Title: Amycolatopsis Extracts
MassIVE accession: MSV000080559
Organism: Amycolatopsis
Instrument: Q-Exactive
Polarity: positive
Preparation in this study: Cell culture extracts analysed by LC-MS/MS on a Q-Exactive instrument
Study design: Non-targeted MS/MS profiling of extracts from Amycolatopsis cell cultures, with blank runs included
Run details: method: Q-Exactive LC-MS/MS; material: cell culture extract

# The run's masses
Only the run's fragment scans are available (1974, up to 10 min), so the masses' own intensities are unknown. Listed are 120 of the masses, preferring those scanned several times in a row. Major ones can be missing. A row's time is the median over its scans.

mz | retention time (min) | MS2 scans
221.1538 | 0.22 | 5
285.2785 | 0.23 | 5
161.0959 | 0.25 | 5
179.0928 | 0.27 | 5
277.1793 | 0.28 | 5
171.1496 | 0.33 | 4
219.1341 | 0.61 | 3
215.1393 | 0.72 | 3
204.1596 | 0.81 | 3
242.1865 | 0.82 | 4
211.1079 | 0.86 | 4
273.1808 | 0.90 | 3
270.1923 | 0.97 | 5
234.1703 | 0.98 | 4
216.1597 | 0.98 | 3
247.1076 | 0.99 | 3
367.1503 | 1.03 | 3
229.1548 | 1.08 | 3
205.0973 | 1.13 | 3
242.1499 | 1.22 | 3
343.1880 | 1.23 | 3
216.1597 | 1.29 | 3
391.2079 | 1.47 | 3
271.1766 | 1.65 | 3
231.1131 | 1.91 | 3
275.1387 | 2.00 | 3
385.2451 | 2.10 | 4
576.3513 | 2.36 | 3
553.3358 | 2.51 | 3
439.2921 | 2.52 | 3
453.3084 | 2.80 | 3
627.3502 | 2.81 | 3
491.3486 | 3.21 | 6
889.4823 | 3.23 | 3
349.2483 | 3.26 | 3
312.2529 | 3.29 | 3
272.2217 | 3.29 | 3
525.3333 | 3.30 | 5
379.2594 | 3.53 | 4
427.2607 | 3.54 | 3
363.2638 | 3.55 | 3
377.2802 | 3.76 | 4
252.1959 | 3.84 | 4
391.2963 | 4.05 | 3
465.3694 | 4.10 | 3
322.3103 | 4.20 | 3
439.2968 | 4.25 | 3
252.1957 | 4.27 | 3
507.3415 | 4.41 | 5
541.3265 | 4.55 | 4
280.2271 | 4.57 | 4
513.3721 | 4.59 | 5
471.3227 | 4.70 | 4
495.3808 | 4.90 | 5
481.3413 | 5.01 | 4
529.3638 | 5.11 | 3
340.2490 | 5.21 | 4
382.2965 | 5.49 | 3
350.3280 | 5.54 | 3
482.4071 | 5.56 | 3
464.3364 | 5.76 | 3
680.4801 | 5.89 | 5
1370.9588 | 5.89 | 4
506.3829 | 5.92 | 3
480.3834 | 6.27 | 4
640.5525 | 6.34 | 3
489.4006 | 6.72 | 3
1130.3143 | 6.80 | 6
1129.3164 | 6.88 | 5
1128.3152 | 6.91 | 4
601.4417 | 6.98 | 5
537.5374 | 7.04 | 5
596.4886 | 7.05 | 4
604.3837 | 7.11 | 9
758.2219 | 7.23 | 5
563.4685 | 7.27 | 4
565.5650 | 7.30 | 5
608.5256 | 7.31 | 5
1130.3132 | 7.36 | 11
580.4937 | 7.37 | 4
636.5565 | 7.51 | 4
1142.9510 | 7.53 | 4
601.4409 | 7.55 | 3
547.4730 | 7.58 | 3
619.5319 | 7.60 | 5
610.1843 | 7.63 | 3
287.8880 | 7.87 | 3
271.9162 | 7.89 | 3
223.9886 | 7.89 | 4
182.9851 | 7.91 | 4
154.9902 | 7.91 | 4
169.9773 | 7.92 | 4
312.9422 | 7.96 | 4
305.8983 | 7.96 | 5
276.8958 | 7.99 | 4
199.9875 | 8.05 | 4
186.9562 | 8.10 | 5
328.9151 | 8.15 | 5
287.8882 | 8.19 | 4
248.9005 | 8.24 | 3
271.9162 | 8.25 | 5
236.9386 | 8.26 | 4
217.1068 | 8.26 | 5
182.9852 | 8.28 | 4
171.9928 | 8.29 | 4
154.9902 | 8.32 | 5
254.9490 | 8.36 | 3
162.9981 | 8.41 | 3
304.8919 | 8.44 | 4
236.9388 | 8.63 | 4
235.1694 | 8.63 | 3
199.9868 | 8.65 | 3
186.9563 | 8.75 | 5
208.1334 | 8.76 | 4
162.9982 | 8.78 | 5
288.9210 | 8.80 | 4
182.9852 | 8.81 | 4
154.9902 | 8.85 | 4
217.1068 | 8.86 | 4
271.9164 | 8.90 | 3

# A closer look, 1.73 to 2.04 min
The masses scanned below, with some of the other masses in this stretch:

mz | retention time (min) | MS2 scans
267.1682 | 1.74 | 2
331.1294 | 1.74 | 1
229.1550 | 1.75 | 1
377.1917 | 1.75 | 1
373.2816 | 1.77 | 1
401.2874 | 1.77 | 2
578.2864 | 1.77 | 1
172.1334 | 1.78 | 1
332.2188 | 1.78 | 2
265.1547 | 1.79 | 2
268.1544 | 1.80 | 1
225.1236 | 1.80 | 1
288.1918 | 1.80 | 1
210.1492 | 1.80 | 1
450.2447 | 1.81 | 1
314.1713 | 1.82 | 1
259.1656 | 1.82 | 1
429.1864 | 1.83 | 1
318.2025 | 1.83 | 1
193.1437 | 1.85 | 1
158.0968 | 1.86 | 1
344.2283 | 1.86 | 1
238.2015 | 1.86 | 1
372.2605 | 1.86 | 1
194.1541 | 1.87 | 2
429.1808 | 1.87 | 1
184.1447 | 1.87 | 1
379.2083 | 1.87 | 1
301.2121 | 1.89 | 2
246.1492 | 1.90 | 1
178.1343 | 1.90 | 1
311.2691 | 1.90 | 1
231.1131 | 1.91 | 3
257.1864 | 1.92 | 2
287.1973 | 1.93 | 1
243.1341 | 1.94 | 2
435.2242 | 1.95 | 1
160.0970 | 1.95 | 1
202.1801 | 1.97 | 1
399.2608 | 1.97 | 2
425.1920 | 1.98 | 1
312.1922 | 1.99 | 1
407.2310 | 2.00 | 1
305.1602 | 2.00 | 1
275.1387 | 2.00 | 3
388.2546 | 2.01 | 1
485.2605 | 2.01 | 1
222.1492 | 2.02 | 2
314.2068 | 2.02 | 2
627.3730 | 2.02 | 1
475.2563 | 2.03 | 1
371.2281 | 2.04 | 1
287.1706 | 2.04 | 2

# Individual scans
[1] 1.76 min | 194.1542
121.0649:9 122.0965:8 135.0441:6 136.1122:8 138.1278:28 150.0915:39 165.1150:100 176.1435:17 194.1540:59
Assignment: C12H20NO+; most likely C12H19NO as [M+H]+. No structure assigned. Estimated probability 0.85.
Peaks:
- 194.1540 = C12H20NO+ precursor
- 176.1435 = C12H18N+
- 165.1150 = C10H15NO+•
- 150.0915 = C9H12NO+
- 138.1278 = C9H16N+
- 136.1122 = C9H14N+
- 122.0965 = C8H12N+
- 121.0649 = C8H9O+

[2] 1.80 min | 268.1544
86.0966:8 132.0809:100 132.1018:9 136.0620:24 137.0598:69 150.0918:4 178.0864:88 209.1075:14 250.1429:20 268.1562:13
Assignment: Ion formula probably C14H22NO4+. Estimated probability 0.86.
Peaks:
- 268.1562 = C14H22NO4+ precursor
- 250.1429 = C14H20NO3+
- 178.0864 = C10H12NO2+
- 150.0918 = C9H12NO+
- 137.0598 = C8H9O2+
- 132.1018 = C6H14NO2+
- 132.0809 = C9H10N+
- 86.0966 = C5H12N+

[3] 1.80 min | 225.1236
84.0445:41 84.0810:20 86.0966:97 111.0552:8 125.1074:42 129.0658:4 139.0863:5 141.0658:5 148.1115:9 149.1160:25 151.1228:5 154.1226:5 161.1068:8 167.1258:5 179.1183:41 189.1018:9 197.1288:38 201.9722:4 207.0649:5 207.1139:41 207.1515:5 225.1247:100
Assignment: Composition C11H17N2O3+; not identified further. Estimated probability 0.98.
Peaks:
- 225.1247 = C11H17N2O3+ precursor
- 207.1139 = C11H15N2O2+
- 197.1288 = C10H17N2O2+
- 189.1018 = C11H13N2O+
- 179.1183 = C10H15N2O+
- 161.1068 = C10H13N2+
- 154.1226 = C9H16NO+
- 148.1115 = C10H14N+
- 141.0658 = C6H9N2O2+
- 139.0863 = C7H11N2O+
- 129.0658 = C5H9N2O2+
- 125.1074 = C7H13N2+
- 111.0552 = C5H7N2O+
- 86.0966 = C5H12N+
- 84.0810 = C5H10N+
- 84.0445 = C4H6NO+

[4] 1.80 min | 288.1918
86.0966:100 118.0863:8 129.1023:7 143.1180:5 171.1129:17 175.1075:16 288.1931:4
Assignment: [M+H]+ of C13H25N3O4; a weak lead is Ile-Gly-Val, CCC(C)C(N)C(=O)NCC(=O)NC(C(=O)O)C(C)C or something close to it. Estimated probability 0.57. Class: Polypeptides.
Peaks:
- 288.1931 = C13H26N3O4+ precursor
- 175.1075 = C7H15N2O3+
- 171.1129 = C8H15N2O2+
- 143.1180 = C7H15N2O+
- 129.1023 = C6H13N2O+
- 118.0863 = C5H12NO2+
- 86.0966 = C5H12N+

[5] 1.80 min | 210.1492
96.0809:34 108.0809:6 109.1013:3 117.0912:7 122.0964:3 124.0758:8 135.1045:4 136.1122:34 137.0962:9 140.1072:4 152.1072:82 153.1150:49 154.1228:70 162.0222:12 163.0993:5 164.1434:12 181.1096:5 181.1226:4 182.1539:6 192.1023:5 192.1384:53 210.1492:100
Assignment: C12H20NO2+; most likely C12H19NO2 as [M+H]+. No structure assigned. Estimated probability 0.84.
Peaks:
- 210.1492 = C12H20NO2+ precursor
- 192.1384 = C12H18NO+
- 182.1539 = C11H20NO+
- 181.1226 = C11H17O2+
- 164.1434 = C11H18N+
- 154.1228 = C9H16NO+
- 152.1072 = C9H14NO+
- 140.1072 = C8H14NO+
- 137.0962 = C9H13O+
- 136.1122 = C9H14N+
- 124.0758 = C7H10NO+
- 122.0964 = C8H12N+
- 117.0912 = C6H13O2+
- 109.1013 = C8H13+
- 108.0809 = C7H10N+
- 96.0809 = C6H10N+

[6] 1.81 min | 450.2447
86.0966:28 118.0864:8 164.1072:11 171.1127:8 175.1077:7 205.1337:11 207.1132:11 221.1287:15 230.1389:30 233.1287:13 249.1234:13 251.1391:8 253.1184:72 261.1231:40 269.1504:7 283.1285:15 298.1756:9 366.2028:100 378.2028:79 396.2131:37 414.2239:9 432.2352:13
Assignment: Likely magnesium adduct ion: MgC18H39N4O5Cl+. Estimated probability 0.74.

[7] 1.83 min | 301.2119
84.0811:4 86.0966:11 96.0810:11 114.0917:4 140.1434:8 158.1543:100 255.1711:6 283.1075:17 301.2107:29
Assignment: Ion formula probably C15H29N2O4+. Estimated probability 0.84.
Ranked candidates for C15H28N2O4 [M+H]+:
- 5,5-diethyl-1,3-bis(4-hydroxybutyl)imidazolidine-2,4-dione, CCC1(CC)C(=O)N(CCCCO)C(=O)N1CCCCO (0.06)
- CCCC(O)NC(CC(C)C)C(=O)N1CCCC1C(=O)O (0.05)
- something else (0.89)
Peaks:
- 301.2107 = C15H29N2O4+ precursor
- 255.1711 = C13H23N2O3+
- 158.1543 = C9H20NO+
- 140.1434 = C9H18N+
- 114.0917 = C6H12NO+
- 96.0810 = C6H10N+
- 86.0966 = C5H12N+
- 84.0811 = C5H10N+

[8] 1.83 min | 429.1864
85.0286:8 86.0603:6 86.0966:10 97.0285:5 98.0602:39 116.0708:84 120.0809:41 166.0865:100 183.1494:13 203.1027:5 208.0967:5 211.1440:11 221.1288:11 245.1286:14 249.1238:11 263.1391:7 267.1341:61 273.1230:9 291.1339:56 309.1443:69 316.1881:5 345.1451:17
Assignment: Mass differences fit C6H10O5 to 267.1341, C6H12O6 to 249.1238. Fragments with one fitting formula: 120.0809 C8H10N+, 116.0708 C5H10NO2+, 98.0602 C5H8NO+, 86.0966 C5H12N+, 86.0603 C4H8NO+, 85.0286 C4H5O2+. Possible markers: 120.0809 (phenylalanine immonium). Ranked ion formulas (unconfirmed): C19H29N2O9+, score 0.31. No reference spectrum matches.

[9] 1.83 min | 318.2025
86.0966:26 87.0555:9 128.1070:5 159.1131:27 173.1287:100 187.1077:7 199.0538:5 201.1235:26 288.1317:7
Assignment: C14H28N3O5+; most likely C14H27N3O5 as [M+H]+. No structure assigned. Estimated probability 0.96.
Ranked candidates for C14H27N3O5 [M+H]+:
- Ser-Val-Ile, CCC(C)C(NC(=O)C(NC(=O)C(N)CO)C(C)C)C(=O)O (0.20)
- Ser-Val-Leu, CC(C)CC(NC(=O)C(NC(=O)C(N)CO)C(C)C)C(=O)O (0.15)
- Ser-Leu-Val, CC(C)CC(NC(=O)C(N)CO)C(=O)NC(C(=O)O)C(C)C (0.07)
- something else (0.58)
Peaks:
- 201.1235 = C9H17N2O3+
- 187.1077 = C8H15N2O3+
- 173.1287 = C8H17N2O2+
- 159.1131 = C7H15N2O2+
- 128.1070 = C7H14NO+
- 87.0555 = C3H7N2O+
- 86.0966 = C5H12N+

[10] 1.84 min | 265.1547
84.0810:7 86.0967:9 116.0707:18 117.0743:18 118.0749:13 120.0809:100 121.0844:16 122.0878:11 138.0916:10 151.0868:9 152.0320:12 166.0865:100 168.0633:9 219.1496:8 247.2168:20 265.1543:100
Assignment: C14H21N2O3+; most likely C14H20N2O3 as [M+H]+. No structure assigned. Estimated probability 0.95. Class: Carboxylic acids and derivatives.
Peaks:
- 265.1543 = C14H21N2O3+ precursor
- 219.1496 = C13H19N2O+
- 166.0865 = C9H12NO2+
- 151.0868 = C8H11N2O+
- 138.0916 = C8H12NO+
- 120.0809 = C8H10N+
- 116.0707 = C5H10NO2+
- 86.0967 = C5H12N+
- 84.0810 = C5H10N+

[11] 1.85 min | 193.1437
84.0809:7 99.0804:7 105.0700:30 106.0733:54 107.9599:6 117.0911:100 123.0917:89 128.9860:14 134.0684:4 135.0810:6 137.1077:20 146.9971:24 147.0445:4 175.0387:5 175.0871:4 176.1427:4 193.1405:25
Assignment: Composition C9H21O4+; not identified further. A better scan would help confirm this.

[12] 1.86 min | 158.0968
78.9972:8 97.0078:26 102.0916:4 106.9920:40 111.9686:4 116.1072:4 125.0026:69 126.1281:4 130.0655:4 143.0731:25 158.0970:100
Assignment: Composition C11H12N+; not identified further. Possibly formed in the source.

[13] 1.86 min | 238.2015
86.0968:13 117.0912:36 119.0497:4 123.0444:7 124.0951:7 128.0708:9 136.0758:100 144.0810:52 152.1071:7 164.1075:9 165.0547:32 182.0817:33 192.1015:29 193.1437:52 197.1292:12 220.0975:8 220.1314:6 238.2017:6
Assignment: Ion formula probably C11H28NO4+. A better scan would help confirm this. Much of the strong signal is not assigned to this ion.

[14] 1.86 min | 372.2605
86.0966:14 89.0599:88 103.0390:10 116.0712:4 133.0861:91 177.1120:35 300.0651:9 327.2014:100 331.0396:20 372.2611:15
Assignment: C16H38NO8+; most likely C16H34O8 as [M+NH4]+. No structure assigned. Estimated probability 0.85.
Peaks:
- 372.2611 = C16H38NO8+ precursor
- 327.2014 = C14H31O8+
- 177.1120 = C8H17O4+
- 133.0861 = C6H13O3+
- 103.0390 = C4H7O3+
- 89.0599 = C4H9O2+

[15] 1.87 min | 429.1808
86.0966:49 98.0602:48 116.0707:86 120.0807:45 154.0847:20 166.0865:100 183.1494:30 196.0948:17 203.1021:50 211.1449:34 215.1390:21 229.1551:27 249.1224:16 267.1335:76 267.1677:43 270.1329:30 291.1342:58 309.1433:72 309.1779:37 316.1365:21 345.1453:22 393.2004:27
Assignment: Fragments with one fitting formula: 120.0807 C8H10N+, 116.0707 C5H10NO2+, 98.0602 C5H8NO+, 86.0966 C5H12N+. Possible markers: 120.0807 (phenylalanine immonium), 86.0966 (leucine or isoleucine immonium). No formula scored well. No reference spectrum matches.

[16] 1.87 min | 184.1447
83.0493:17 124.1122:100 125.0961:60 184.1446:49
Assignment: C9H18N3O+; most likely C9H17N3O as [M+H]+. No structure assigned. Estimated probability 0.96.
Peaks:
- 184.1446 = C9H18N3O+ precursor
- 125.0961 = C8H13O+
- 124.1122 = C8H14N+
- 83.0493 = C5H7O+

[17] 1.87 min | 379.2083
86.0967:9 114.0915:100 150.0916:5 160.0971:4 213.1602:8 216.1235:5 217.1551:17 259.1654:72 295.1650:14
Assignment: C16H31N2O8+; most likely C16H30N2O8 as [M+H]+. No structure assigned. Estimated probability 0.76.
Peaks:
- 295.1650 = C15H23N2O4+
- 259.1654 = C12H23N2O4+
- 217.1551 = C10H21N2O3+
- 216.1235 = C10H18NO4+
- 213.1602 = C11H21N2O2+
- 160.0971 = C7H14NO3+
- 150.0916 = C9H12NO+
- 114.0915 = C6H12NO+
- 86.0967 = C5H12N+

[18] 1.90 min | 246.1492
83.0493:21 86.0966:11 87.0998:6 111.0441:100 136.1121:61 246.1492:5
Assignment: C15H20NO2+; most likely C15H19NO2 as [M+H]+. No structure assigned. Estimated probability 0.98. Class: Benzene and substituted derivatives.
Peaks:
- 246.1492 = C15H20NO2+ precursor
- 136.1121 = C9H14N+
- 111.0441 = C6H7O2+
- 86.0966 = C5H12N+
- 83.0493 = C5H7O+

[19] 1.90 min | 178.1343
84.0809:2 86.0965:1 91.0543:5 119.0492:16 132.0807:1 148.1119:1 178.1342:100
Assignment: Ion formula probably C10H16N3+.

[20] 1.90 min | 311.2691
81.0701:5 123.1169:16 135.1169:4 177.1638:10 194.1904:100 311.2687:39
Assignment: Composition C18H35N2O2+; not identified further. Estimated probability 0.98.
Peaks:
- 311.2687 = C18H35N2O2+ precursor
- 194.1904 = C13H24N+
- 177.1638 = C13H21+
- 135.1169 = C10H15+
- 123.1169 = C9H15+
- 81.0701 = C6H9+

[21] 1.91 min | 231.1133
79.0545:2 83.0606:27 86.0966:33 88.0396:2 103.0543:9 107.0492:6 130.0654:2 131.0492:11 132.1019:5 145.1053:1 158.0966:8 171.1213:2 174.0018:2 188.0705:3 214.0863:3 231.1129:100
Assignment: C13H15N2O2+; most likely C13H14N2O2 as [M+H]+. No structure assigned. Estimated probability 0.74.
Ranked candidates for C13H14N2O2 [M+H]+:
- 2-(4-methylimidazol-1-yl)-3-phenylpropanoic acid, Cc1cn(C(Cc2ccccc2)C(=O)O)cn1 (0.41)
- 2-(5-methylimidazol-1-yl)-3-phenylpropanoic acid, Cc1cncn1C(Cc1ccccc1)C(=O)O (0.11)
- 2-(2-methylimidazol-1-yl)-3-phenylpropanoic acid, Cc1nccn1C(Cc1ccccc1)C(=O)O (0.07)
- something else (0.41)
Peaks:
- 231.1129 = C13H15N2O2+ precursor
- 214.0863 = C13H12NO2+
- 188.0705 = C11H10NO2+
- 158.0966 = C11H12N+
- 131.0492 = C9H7O+
- 130.0654 = C9H8N+
- 107.0492 = C7H7O+
- 103.0543 = C8H7+
- 88.0396 = C3H6NO2+
- 83.0606 = C4H7N2+
- 79.0545 = C6H7+

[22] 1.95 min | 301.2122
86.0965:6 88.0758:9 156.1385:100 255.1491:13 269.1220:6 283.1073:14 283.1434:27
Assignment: Ion formula probably C15H29N2O4+. A better scan would help confirm this. Estimated probability 0.73.
Peaks:
- 156.1385 = C9H18NO+
- 88.0758 = C4H10NO+
- 86.0965 = C5H12N+

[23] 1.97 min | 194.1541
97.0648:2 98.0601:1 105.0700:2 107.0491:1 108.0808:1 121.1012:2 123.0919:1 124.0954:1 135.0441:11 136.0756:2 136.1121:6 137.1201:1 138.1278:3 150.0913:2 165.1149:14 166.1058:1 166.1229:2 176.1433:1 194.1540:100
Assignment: C12H20NO+; most likely C12H19NO as [M+H]+. No structure assigned. Estimated probability 0.85.
Peaks:
- 194.1540 = C12H20NO+ precursor
- 176.1433 = C12H18N+
- 166.1229 = C10H16NO+
- 165.1149 = C10H15NO+•
- 150.0913 = C9H12NO+
- 138.1278 = C9H16N+
- 136.1121 = C9H14N+
- 136.0756 = C8H10NO+
- 121.1012 = C9H13+
- 108.0808 = C7H10N+
- 107.0491 = C7H7O+
- 105.0700 = C8H9+
- 98.0601 = C5H8NO+
- 97.0648 = C6H9O+

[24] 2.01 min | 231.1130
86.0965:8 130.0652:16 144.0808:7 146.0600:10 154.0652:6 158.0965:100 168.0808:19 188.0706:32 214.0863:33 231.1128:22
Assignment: Putatively Tetrahydroharman-3-carboxylic acid (C13H14N2O2, [M+H]+): CC1NC(C(=O)O)Cc2c1[nH]c1ccccc21.
Peaks:
- 231.1128 = C13H15N2O2+ precursor
- 214.0863 = C13H12NO2+
- 188.0706 = C11H10NO2+
- 168.0808 = C12H10N+
- 158.0965 = C11H12N+
- 154.0652 = C11H8N+
- 146.0600 = C9H8NO+
- 144.0808 = C10H10N+
- 130.0652 = C9H8N+ indolylmethyl (quinolinium)

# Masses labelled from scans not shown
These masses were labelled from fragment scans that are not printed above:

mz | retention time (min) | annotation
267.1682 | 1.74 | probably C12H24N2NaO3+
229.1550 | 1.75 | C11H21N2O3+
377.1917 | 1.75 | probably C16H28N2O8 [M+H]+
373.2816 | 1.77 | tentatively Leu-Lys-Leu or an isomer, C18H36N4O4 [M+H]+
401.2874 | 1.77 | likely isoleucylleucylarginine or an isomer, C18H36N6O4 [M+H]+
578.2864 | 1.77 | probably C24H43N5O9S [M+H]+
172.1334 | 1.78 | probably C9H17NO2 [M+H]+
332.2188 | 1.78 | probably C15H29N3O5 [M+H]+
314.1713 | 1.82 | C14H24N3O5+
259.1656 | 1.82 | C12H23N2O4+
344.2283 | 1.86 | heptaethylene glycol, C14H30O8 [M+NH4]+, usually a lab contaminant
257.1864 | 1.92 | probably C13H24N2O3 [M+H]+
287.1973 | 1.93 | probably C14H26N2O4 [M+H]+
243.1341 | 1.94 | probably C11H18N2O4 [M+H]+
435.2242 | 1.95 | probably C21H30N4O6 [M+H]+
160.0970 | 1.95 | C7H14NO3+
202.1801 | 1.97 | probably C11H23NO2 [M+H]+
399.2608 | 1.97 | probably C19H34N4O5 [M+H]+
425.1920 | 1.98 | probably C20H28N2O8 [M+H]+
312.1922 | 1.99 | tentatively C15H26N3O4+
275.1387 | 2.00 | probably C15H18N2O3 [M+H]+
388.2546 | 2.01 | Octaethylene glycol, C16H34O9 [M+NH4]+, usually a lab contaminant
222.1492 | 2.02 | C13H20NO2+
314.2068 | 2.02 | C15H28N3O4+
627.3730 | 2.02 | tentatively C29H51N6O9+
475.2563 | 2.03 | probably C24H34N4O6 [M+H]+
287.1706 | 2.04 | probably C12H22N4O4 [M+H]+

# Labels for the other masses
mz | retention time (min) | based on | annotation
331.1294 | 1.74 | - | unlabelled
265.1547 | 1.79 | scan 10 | probably C14H20N2O3 [M+H]+
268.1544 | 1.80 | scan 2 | tentatively C14H22NO4+
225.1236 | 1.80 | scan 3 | C11H17N2O3+
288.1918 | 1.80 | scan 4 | tentatively Ile-Gly-Val or an isomer, C13H25N3O4 [M+H]+
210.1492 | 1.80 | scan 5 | probably C12H19NO2 [M+H]+
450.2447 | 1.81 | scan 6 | probably a magnesium adduct ion
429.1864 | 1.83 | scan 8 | unlabelled
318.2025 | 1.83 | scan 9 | probably C14H27N3O5 [M+H]+
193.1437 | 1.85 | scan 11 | probably C9H21O4+
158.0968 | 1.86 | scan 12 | probably C11H12N+
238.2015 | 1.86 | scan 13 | tentatively C11H28NO4+ (the spectrum may be mixed)
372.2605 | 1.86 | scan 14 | probably C16H34O8 [M+NH4]+
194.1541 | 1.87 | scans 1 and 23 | probably C12H19NO [M+H]+
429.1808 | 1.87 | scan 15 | unlabelled
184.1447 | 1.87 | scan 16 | probably C9H17N3O [M+H]+
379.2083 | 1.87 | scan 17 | probably C16H30N2O8 [M+H]+
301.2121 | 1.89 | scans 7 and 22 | tentatively C15H29N2O4+
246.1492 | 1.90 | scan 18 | probably C15H19NO2 [M+H]+
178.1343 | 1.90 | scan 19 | tentatively C10H16N3+
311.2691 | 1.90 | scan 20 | C18H35N2O2+
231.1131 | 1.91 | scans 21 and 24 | putatively Tetrahydroharman-3-carboxylic acid, C13H14N2O2 [M+H]+
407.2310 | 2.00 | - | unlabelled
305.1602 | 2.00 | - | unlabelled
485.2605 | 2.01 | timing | probably [2M+H]+ of the molecule that gives 243.1341 (C11H18N2O4)
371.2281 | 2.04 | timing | probably [M+H]+ of the molecule that gives 388.2546 (Octaethylene glycol), usually a lab contaminant

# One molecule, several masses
- At 1.94 min, 2 masses probably come from one molecule, C11H18N2O4: 243.1341 [M+H]+ and 485.2605 [2M+H]+.
- At 2.01 min, 2 masses probably come from one molecule, Octaethylene glycol (C16H34O9), usually a lab contaminant: 388.2546 [M+NH4]+ and 371.2281 [M+H]+.